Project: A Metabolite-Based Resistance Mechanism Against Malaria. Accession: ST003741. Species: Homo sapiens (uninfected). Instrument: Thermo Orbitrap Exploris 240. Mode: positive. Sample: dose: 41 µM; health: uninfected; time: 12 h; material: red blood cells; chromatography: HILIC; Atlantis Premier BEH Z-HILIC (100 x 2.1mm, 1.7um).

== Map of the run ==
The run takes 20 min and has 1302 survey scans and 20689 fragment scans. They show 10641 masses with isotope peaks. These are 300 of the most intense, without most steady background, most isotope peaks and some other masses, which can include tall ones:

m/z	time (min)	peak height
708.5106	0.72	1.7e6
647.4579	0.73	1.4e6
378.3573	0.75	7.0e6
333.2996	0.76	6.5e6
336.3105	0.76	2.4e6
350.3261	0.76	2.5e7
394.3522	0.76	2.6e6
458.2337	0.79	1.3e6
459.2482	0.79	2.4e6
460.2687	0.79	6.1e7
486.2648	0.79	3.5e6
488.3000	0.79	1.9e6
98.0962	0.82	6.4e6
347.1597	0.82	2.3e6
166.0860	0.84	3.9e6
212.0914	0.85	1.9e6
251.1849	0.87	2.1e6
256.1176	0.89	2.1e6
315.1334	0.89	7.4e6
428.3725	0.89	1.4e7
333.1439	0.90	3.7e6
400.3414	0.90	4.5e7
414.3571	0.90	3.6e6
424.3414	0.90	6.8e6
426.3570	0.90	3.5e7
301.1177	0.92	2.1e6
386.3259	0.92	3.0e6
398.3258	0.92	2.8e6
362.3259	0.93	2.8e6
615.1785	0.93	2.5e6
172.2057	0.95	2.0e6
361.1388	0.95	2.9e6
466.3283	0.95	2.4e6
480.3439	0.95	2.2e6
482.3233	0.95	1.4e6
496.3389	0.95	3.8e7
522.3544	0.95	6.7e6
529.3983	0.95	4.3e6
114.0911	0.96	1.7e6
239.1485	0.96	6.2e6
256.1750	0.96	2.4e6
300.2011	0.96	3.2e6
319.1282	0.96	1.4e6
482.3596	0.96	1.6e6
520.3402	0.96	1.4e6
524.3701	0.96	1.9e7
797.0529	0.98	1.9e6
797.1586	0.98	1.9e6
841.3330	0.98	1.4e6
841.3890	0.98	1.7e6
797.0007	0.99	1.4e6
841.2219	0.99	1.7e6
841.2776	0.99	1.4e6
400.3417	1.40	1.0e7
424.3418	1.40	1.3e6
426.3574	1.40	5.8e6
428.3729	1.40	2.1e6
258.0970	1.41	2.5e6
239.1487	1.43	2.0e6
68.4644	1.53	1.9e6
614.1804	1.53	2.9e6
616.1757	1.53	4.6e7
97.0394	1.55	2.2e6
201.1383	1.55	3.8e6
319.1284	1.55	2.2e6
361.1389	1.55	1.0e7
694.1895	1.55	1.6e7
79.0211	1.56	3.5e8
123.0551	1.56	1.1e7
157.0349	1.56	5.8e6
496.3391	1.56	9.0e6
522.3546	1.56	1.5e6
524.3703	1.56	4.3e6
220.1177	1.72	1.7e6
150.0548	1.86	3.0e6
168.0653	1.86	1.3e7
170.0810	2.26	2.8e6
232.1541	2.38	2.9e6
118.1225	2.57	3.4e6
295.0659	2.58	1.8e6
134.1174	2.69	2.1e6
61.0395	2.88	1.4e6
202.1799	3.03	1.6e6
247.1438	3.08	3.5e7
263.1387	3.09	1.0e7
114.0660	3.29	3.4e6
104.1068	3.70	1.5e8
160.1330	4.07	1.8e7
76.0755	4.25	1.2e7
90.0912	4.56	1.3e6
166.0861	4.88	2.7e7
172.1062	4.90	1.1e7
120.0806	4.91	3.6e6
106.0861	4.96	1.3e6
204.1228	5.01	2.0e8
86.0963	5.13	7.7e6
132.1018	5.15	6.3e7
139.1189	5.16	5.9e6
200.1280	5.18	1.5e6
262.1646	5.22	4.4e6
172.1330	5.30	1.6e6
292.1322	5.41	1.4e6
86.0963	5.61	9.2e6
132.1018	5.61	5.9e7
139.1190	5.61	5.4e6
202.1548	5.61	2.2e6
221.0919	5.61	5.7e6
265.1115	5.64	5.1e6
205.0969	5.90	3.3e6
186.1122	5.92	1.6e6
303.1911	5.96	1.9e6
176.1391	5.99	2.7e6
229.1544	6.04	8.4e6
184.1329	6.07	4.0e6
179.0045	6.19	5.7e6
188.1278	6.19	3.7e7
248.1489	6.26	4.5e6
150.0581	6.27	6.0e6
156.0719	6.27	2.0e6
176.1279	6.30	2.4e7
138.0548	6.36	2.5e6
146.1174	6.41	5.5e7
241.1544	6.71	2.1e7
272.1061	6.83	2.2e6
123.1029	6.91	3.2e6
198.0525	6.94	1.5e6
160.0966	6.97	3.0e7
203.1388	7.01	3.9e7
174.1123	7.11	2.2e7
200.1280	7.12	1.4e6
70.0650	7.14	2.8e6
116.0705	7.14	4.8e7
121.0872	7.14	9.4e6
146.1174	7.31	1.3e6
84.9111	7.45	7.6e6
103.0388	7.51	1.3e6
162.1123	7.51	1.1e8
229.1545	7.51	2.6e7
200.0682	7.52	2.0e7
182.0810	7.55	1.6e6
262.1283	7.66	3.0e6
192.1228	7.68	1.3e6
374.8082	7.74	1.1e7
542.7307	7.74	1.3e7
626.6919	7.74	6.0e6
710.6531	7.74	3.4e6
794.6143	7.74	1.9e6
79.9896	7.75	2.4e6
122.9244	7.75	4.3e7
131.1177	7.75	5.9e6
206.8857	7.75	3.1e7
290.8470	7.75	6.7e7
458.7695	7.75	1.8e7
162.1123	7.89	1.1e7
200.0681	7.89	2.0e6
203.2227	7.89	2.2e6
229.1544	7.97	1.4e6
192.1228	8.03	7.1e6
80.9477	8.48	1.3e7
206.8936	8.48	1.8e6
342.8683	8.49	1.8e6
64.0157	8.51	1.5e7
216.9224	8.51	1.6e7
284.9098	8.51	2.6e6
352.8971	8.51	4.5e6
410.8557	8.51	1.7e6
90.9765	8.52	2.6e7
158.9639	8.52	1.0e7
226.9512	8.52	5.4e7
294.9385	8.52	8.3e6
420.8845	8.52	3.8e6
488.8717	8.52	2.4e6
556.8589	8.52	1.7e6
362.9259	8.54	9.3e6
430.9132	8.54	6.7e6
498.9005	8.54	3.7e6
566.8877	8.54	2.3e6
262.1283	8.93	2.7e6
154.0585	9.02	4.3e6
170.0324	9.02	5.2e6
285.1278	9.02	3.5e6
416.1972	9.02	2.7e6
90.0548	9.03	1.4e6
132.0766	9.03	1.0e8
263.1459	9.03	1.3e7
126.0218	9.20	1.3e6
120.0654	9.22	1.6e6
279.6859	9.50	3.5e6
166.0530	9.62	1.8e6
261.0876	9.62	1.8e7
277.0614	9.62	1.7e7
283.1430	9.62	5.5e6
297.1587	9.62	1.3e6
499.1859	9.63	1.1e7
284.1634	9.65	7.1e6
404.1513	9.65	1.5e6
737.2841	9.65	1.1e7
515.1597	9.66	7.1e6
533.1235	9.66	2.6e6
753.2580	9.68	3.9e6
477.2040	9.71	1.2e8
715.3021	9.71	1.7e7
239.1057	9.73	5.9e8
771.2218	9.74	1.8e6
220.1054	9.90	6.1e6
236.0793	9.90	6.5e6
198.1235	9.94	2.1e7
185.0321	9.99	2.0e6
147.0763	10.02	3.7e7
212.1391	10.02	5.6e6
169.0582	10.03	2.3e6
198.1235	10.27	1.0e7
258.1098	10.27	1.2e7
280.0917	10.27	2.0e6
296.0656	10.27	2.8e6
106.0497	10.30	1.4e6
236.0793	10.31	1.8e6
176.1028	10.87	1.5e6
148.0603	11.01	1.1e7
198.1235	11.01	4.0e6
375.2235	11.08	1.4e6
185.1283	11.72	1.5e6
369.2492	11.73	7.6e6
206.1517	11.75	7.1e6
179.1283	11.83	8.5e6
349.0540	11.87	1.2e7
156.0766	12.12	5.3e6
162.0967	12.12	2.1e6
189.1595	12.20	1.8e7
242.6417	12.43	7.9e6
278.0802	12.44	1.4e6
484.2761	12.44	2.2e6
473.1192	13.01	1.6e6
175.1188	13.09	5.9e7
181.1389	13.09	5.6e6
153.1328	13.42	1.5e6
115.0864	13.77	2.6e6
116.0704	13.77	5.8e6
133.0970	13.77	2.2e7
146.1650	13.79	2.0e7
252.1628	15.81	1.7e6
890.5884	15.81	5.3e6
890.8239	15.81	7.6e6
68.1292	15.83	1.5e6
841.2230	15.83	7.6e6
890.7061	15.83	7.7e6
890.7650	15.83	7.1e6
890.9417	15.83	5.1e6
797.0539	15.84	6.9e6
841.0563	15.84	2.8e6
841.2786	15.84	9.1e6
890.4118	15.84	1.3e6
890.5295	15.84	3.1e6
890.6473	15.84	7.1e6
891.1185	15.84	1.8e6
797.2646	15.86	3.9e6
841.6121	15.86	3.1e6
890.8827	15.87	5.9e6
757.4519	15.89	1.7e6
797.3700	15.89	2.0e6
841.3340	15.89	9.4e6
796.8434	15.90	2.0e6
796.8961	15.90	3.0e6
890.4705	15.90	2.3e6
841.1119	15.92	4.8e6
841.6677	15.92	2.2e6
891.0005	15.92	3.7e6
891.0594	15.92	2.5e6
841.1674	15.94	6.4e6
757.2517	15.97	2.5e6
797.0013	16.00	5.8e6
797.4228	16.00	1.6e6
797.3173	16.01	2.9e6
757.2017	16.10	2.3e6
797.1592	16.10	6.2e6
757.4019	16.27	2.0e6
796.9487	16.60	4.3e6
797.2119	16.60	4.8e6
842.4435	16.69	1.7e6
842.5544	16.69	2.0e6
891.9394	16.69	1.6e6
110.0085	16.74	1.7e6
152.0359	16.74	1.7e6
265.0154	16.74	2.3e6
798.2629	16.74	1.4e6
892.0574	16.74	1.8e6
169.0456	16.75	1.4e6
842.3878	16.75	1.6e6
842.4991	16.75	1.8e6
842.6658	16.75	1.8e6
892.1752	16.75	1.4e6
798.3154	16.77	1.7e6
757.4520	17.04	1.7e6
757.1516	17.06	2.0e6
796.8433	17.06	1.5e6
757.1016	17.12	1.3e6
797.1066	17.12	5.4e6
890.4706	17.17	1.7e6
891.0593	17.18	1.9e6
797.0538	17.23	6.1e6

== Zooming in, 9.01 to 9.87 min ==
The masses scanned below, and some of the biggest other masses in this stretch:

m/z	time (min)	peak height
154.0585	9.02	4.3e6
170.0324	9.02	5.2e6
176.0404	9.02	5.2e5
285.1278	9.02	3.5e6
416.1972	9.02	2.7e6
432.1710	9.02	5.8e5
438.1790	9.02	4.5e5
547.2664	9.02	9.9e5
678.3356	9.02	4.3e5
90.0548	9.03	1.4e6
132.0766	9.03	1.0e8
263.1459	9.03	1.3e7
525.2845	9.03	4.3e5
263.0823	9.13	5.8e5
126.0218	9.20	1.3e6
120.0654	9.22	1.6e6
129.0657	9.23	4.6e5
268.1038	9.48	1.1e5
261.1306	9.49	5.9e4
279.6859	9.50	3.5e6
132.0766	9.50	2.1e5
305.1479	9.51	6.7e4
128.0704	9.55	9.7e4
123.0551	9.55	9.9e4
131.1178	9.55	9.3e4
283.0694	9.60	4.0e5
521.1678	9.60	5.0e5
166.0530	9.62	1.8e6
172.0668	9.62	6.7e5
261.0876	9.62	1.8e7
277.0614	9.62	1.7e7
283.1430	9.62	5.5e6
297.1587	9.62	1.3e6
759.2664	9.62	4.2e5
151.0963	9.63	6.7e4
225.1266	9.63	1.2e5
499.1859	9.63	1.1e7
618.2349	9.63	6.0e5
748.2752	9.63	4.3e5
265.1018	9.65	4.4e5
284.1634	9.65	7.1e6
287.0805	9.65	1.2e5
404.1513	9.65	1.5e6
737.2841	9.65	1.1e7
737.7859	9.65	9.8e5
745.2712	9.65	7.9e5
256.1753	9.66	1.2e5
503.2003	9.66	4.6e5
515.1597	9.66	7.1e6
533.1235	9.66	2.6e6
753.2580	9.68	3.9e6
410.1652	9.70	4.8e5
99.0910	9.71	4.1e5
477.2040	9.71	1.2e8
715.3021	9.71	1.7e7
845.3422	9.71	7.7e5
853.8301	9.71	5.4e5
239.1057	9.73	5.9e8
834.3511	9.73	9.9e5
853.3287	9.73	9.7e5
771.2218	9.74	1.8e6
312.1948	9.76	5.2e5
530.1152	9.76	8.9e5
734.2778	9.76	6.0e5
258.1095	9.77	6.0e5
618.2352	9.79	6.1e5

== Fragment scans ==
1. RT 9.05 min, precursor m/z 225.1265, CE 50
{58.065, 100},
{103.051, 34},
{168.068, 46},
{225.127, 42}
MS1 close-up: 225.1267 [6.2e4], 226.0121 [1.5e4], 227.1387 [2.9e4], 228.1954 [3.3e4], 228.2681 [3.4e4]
Likely formula C8H20N2O3S ([M+H]+, ion C8H21N2O3S+).
Peaks: 58.065 C3H8N+ | 103.051 C3H7N2O2+ | 168.068 C5H14NO3S+ (C3H7N lost) | 225.127 C8H21N2O3S+ (precursor)

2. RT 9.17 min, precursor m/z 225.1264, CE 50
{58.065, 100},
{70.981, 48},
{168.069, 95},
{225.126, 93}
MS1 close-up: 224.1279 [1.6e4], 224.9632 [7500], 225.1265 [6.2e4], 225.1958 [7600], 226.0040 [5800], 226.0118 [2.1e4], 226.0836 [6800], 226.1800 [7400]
Likely formula C8H20N2O3S ([M+H]+, ion C8H21N2O3S+).
Peaks: 58.065 C3H8N+ | 168.069 C5H14NO3S+ (C3H7N lost) | 225.126 C8H21N2O3S+ (precursor)

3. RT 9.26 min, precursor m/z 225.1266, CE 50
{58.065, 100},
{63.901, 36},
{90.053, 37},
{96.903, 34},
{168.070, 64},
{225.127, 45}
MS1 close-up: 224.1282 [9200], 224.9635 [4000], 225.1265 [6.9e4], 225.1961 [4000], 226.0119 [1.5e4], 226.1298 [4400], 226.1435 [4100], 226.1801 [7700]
Composition C8H21N2O3S+; not identified further. This scan alone may not settle the call.
Peaks: 58.065 C3H8N+ | 168.070 C5H14NO3S+ (C3H7N lost) | 225.127 C8H21N2O3S+ (precursor)

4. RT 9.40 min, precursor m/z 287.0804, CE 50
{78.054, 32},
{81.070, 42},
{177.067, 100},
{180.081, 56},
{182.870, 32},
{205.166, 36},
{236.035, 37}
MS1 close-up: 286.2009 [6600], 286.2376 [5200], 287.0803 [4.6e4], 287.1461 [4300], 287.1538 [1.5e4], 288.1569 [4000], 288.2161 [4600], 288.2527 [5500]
Likely CCC1(COP(C)(=O)OC)COP(C)(=O)OC1 (C9H20O6P2, [M+H]+).

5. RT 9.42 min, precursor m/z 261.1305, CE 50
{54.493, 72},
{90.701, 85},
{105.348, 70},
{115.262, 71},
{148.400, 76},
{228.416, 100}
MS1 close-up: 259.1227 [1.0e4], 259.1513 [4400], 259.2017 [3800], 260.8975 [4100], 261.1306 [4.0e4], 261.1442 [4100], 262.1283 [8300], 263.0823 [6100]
Composition C10H22NaO6+; not identified further. This ion alone may not settle the call. Some main peaks are unassigned, so the spectrum may be mixed.

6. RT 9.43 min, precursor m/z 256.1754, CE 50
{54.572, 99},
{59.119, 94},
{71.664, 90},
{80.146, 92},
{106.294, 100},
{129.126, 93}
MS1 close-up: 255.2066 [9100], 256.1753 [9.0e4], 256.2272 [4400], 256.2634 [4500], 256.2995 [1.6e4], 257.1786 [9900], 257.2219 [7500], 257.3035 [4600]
Ion formula probably C10H26NO6+. This ion alone may not settle the call. Some main peaks are unassigned, so the spectrum may be mixed.

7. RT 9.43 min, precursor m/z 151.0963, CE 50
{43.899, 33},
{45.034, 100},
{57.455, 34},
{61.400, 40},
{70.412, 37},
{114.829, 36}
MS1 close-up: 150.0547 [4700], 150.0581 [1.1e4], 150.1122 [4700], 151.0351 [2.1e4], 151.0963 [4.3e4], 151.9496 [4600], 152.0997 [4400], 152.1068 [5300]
Composition C6H15O4+; not identified further. This scan alone may not settle the call. Some main peaks are unassigned, so the spectrum may be mixed.

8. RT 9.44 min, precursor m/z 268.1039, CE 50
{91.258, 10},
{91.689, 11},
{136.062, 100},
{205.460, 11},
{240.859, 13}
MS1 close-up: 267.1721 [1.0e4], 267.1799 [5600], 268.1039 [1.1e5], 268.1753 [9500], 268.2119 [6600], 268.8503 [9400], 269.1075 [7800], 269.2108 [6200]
Composition C10H14N5O4+; not identified further. This scan alone may not settle the call.
Peaks: 136.062 C5H6N5+
Ranked candidates for C10H13N5O4 [M+H]+: 2-(hydroxymethyl)-5-(2-imino-1H-purin-9-yl)oxolane-3,4-diol, N=c1nc2c(c[nH]1)ncn2C1OC(CO)C(O)C1O 12% | Adenosine, Nc1ncnc2c1ncn2C1OC(CO)C(O)C1O 4% | 2-(6-aminopurin-9-yl)oxane-3,4,5-triol, Nc1ncnc2c1ncn2C1OCC(O)C(O)C1O 4% | none of these 80%

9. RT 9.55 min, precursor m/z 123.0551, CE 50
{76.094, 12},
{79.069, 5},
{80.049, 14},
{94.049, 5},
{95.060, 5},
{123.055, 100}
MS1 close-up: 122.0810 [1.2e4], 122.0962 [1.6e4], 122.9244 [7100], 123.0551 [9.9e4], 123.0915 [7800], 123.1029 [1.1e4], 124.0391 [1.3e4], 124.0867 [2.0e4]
Likely formula C6H6N2O ([M+H]+, ion C6H7N2O+).

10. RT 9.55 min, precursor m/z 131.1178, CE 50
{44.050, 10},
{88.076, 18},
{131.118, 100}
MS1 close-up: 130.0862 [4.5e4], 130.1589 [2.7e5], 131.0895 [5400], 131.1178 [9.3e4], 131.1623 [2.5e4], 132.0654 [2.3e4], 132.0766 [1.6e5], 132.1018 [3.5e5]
Likely formula C6H14N2O ([M+H]+, ion C6H15N2O+). This scan alone may not settle the call.
Peaks: 44.050 C2H6N+ (C4H9NO lost) | 88.076 C4H10NO+ (C2H5N lost) | 131.118 C6H15N2O+ (precursor)

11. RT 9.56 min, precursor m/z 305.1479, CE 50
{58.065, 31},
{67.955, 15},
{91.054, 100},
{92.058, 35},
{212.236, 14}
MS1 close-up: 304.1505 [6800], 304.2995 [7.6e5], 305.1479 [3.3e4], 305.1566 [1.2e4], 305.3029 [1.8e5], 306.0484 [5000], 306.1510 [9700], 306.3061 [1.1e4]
Low-mass fragments fit 91.054 C7H7+, 58.065 C3H8N+. Possible markers: 91.054 (benzyl or tropylium). Formula: undetermined. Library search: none. The spectrum may be mixed.

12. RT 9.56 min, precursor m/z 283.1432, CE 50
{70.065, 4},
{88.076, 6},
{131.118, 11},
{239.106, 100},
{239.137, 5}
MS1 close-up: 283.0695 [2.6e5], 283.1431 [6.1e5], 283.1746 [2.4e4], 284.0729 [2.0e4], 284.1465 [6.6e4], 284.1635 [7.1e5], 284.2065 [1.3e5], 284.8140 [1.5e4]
Low-mass fragments fit 88.076 C4H10NO+. Formula candidates: C17H19N2O2+ 0.44. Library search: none.

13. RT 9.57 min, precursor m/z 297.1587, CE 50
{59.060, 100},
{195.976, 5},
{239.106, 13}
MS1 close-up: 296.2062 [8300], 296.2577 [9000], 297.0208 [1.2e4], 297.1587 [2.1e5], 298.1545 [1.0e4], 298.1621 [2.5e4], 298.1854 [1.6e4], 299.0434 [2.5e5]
Ion formula probably C18H21N2O2+. This scan alone may not settle the call.
Peaks: 59.060 C2H7N2+ | 239.106 C16H15O2+ (C2H6N2 lost)

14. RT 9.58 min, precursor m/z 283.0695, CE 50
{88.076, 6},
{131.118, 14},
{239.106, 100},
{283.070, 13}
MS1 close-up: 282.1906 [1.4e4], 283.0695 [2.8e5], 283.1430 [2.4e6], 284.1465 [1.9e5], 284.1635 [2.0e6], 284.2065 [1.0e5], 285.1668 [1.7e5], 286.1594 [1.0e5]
Low-mass fragments fit 131.118 C6H15N2O+, 88.076 C4H10NO+. Formula: undetermined. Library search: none. The spectrum may be mixed.

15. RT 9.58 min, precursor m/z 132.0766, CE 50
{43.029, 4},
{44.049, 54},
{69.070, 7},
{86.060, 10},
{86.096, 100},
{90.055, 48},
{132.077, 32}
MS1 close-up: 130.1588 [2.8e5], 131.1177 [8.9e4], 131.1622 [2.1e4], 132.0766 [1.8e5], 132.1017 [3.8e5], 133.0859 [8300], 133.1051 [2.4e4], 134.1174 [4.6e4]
Likely Creatine, CN(CC(=O)O)C(=N)N (C4H9N3O2, [M+H]+). Class: Carboxylic acids and derivatives. The spectrum may be mixed.
Peaks: 44.049 C2H6N+ (C2H4N2O2 lost) | 90.055 C3H8NO2+ (CH2N2 lost) | 132.077 C4H10N3O2+ (precursor)
Ranked candidates for C4H9N3O2 [M+H]+: Creatine, CN(CC(=O)O)C(=N)N 84% | none of these 16%

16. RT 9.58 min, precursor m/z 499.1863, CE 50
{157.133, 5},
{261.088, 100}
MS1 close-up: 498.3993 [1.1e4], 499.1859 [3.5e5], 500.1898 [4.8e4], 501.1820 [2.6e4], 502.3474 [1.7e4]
Ion formula probably C16H36N4NaO8S2+.
Peaks: 157.133 C8H17N2O+

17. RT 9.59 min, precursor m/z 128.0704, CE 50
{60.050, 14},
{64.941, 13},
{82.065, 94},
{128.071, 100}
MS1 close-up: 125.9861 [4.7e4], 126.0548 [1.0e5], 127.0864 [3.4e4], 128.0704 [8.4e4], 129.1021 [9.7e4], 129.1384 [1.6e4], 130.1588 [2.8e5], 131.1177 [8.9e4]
Likely formula C6H9NO2 ([M+H]+, ion C6H10NO2+). Class: Carboxylic acids and derivatives.
Peaks: 82.065 C5H8N+ (CH2O2 lost) | 128.071 C6H10NO2+ (precursor)
Ranked candidates for C6H9NO2 [M+H]+: 4-Methylene-proline, C=C1CNC(C(=O)O)C1 9% | 2,3,4,5-tetrahydropyridine-2-carboxylic acid, O=C(O)C1CCCC=N1 5% | none of these 86%

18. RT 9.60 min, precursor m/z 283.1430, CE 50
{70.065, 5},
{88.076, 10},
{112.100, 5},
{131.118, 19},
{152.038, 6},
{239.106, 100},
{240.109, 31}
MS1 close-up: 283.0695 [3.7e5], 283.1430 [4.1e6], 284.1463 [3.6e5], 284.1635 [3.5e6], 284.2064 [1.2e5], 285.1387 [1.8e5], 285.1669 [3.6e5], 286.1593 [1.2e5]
Low-mass fragments fit 131.118 C6H15N2O+, 88.076 C4H10NO+, 70.065 C4H8N+. Formula: undetermined. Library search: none.

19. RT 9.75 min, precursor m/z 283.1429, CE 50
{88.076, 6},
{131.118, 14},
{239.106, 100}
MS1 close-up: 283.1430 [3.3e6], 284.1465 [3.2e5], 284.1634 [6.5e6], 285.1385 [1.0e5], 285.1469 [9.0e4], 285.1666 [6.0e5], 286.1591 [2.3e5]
Low-mass fragments fit 131.118 C6H15N2O+, 88.076 C4H10NO+. Formula candidates: C9H23N4O4S+ 0.08. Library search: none.

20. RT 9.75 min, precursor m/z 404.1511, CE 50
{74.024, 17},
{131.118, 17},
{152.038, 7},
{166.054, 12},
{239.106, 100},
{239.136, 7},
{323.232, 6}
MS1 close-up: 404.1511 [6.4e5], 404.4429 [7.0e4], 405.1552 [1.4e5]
Low-mass fragments fit 131.118 C6H15N2O+, 74.024 C2H4NO2+. Formula: undetermined. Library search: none.

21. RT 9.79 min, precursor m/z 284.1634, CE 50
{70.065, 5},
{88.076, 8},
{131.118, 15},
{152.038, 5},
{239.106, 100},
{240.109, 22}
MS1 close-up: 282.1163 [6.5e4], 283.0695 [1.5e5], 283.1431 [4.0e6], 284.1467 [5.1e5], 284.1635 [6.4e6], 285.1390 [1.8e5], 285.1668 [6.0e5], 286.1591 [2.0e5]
Precursor loses C2H7N to 239.106. Formula candidates: C10H26N3O4S+ 0.61; C18H22NO2+ 0.31. If right, neutral C10H25N3O4S, [M+H]+. If C10H26N3O4S+: assigned product ions: 239.106 C8H19N2O4S+, 152.038 C4H10NO3S+, 131.118 C6H15N2O+, 88.076 C4H10NO+, 70.065 C4H8N+. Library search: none.

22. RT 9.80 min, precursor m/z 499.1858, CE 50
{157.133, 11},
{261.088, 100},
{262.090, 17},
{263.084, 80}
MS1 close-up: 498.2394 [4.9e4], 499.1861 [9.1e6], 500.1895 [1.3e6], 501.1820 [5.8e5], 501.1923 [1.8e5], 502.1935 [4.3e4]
Ion formula probably C16H36N4NaO8S2+.
Peaks: 157.133 C8H17N2O+

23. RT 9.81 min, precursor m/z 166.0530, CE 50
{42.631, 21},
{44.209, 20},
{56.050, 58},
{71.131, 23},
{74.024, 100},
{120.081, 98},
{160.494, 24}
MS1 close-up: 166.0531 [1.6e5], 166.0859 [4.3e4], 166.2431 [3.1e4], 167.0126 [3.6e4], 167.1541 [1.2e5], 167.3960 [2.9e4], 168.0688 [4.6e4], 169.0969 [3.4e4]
Likely Methionine sulfoxide, C[S+]([O-])CCC(N)C(=O)O (C5H11NO3S, [M+H]+). Some main peaks are unassigned, so the spectrum may be mixed.

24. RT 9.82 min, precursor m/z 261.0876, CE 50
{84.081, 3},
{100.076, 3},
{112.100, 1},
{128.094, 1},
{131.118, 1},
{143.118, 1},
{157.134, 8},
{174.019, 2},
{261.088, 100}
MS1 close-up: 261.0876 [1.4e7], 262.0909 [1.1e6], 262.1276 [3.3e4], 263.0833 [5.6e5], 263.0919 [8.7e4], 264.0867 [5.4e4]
This mass peaks at the same time as that of scan 16, whose fragments include this mass, so it may be a piece formed before the scan. Without that clue: 4-(2-Hydroxyethyl)-1-piperazineethanesulfonic acid, O=S(=O)(O)CCN1CCN(CCO)CC1; C8H18N2O4S, [M+Na]+. No standard was run. Class: Diazinanes.
Peaks: 84.081 C5H10N+ | 100.076 C5H10NO+ | 131.118 C6H15N2O+ from *N1CCN(CCO)CC1 | 143.118 C7H15N2O+ from *CN1CCN(CCO)CC1 | 157.134 C8H17N2O+ from *CCN1CCN(CCO)CC1 | 174.019 C4H9NNaO3S+ (C4H9NO lost) | 261.088 C8H18N2NaO4S+ (precursor)
Ranked candidates for C8H18N2O4S [M+Na]+: 4-(2-Hydroxyethyl)-1-piperazineethanesulfonic acid, O=S(=O)(O)CCN1CCN(CCO)CC1 98% | none of these 2%

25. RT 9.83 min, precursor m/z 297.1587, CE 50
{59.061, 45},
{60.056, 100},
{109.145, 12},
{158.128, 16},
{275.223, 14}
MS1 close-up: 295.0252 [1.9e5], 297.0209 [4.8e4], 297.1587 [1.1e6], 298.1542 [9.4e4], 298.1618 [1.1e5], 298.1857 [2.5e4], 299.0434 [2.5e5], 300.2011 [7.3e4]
Ion formula probably C18H21N2O2+. This scan alone may not settle the call.

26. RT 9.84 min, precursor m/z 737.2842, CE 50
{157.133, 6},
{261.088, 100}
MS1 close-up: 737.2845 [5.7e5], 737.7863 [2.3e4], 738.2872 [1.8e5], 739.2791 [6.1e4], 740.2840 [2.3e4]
Formula candidates: C26H50N4O18P+ 0.63. If C26H50N4O18P+: assigned product ions: 261.088 C11H18O5P+, 157.133 C8H17N2O+. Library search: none.

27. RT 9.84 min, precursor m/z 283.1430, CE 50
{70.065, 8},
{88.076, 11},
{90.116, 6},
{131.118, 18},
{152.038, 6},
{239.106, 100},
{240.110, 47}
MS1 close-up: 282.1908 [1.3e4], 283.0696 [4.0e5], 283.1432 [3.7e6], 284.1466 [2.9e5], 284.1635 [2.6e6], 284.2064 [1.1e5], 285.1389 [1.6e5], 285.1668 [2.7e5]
Low-mass fragments fit 131.118 C6H15N2O+, 88.076 C4H10NO+, 70.065 C4H8N+. Formula: undetermined. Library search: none.

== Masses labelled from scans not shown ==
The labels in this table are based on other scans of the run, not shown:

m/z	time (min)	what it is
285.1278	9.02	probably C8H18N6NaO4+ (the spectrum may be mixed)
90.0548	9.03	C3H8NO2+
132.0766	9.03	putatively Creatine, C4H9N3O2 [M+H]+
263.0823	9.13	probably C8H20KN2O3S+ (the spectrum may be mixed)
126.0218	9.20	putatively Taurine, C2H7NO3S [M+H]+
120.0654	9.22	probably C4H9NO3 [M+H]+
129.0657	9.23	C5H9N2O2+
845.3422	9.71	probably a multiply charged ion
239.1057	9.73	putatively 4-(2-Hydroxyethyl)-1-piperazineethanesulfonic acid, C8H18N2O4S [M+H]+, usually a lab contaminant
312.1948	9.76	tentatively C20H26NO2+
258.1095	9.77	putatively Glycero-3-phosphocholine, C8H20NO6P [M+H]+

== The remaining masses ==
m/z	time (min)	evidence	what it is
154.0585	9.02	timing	probably [M+Na]+ of the molecule that gives 132.0766 (putatively Creatine)
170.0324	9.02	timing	probably [M+K]+ of the molecule that gives 132.0766 (putatively Creatine)
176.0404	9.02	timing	probably [M+2Na-H]+ of the molecule that gives 132.0766 (putatively Creatine)
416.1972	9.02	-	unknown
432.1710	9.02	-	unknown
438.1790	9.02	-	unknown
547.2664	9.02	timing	probably [2M+Na]+ of the molecule that gives 285.1278 (C8H18N6O4)
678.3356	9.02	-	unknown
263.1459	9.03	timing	probably [2M+H]+ of the molecule that gives 132.0766 (putatively Creatine)
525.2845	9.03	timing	probably [2M+H]+ of the molecule that gives 285.1278 (C8H18N6O4)
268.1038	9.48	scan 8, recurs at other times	probably C10H14N5O4+ (perhaps background, or a peak's tail)
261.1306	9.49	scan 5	probably C10H22NaO6+ (the spectrum may be mixed)
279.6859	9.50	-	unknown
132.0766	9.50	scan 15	likely Creatine, C4H9N3O2 [M+H]+ (the spectrum may be mixed)
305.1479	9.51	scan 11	unknown
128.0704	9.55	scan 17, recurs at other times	probably C6H9NO2 [M+H]+ (perhaps background, or a peak's tail)
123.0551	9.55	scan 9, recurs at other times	probably C6H6N2O [M+H]+ (perhaps background, or a peak's tail)
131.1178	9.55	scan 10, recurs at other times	probably C6H14N2O [M+H]+ (perhaps background, or a peak's tail)
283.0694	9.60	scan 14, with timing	probably [M+2Na-H]+ of the molecule that gives 261.0876 (C8H18N2O4S), usually a lab contaminant
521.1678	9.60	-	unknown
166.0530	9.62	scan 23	likely Methionine sulfoxide, C5H11NO3S [M+H]+ (the spectrum may be mixed)
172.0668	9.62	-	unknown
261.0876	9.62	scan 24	4-(2-Hydroxyethyl)-1-piperazineethanesulfonic acid, C8H18N2O4S [M+Na]+, usually a lab contaminant
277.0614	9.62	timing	probably [M+K]+ of the molecule that gives 261.0876 (C8H18N2O4S), usually a lab contaminant
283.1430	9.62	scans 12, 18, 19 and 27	unknown
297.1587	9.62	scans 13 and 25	tentatively C18H21N2O2+
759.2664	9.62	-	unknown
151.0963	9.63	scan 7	probably C6H15O4+ (the spectrum may be mixed)
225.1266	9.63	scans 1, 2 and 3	probably C8H20N2O3S [M+H]+
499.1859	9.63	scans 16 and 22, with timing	probably [2M+Na]+ of the molecule that gives 261.0876 (C8H18N2O4S), usually a lab contaminant
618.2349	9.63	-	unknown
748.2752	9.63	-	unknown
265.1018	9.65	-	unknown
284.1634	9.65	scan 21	unknown
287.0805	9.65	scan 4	likely CCC1(COP(C)(=O)OC)COP(C)(=O)OC1, C9H20O6P2 [M+H]+, usually a lab contaminant
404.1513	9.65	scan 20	unknown
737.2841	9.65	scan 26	unknown
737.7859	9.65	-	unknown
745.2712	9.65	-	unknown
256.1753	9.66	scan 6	tentatively C10H26NO6+ (the spectrum may be mixed)
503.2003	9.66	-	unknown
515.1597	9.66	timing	probably [2M+K]+ of the molecule that gives 261.0876 (C8H18N2O4S), usually a lab contaminant
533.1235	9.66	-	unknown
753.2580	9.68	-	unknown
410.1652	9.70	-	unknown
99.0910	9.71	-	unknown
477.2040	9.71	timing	probably [2M+H]+ of the molecule that gives 239.1057 (C8H18N2O4S), usually a lab contaminant
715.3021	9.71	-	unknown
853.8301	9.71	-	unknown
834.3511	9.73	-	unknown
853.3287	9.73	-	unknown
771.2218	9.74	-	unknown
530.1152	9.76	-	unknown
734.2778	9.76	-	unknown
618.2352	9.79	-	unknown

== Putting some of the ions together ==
- At 9.02 min, 3 masses probably come from one molecule, C8H18N6O4: 285.1278 [M+Na]+, 525.2845 [2M+H]+ and 547.2664 [2M+Na]+.
- At 9.03 min, 5 masses probably come from one molecule, putatively Creatine (C4H9N3O2): 132.0766 [M+H]+, 154.0585 [M+Na]+, 170.0324 [M+K]+, 176.0404 [M+2Na-H]+ and 263.1459 [2M+H]+.
- At 9.62 min, 5 masses probably come from one molecule, 4-(2-Hydroxyethyl)-1-piperazineethanesulfonic acid (C8H18N2O4S), usually a lab contaminant: 261.0876 [M+Na]+, 277.0614 [M+K]+, 283.0694 [M+2Na-H]+, 499.1859 [2M+Na]+ and 515.1597 [2M+K]+.
- At 9.73 min, 2 masses probably come from one molecule, putatively 4-(2-Hydroxyethyl)-1-piperazineethanesulfonic acid (C8H18N2O4S), usually a lab contaminant: 239.1057 [M+H]+ and 477.2040 [2M+H]+.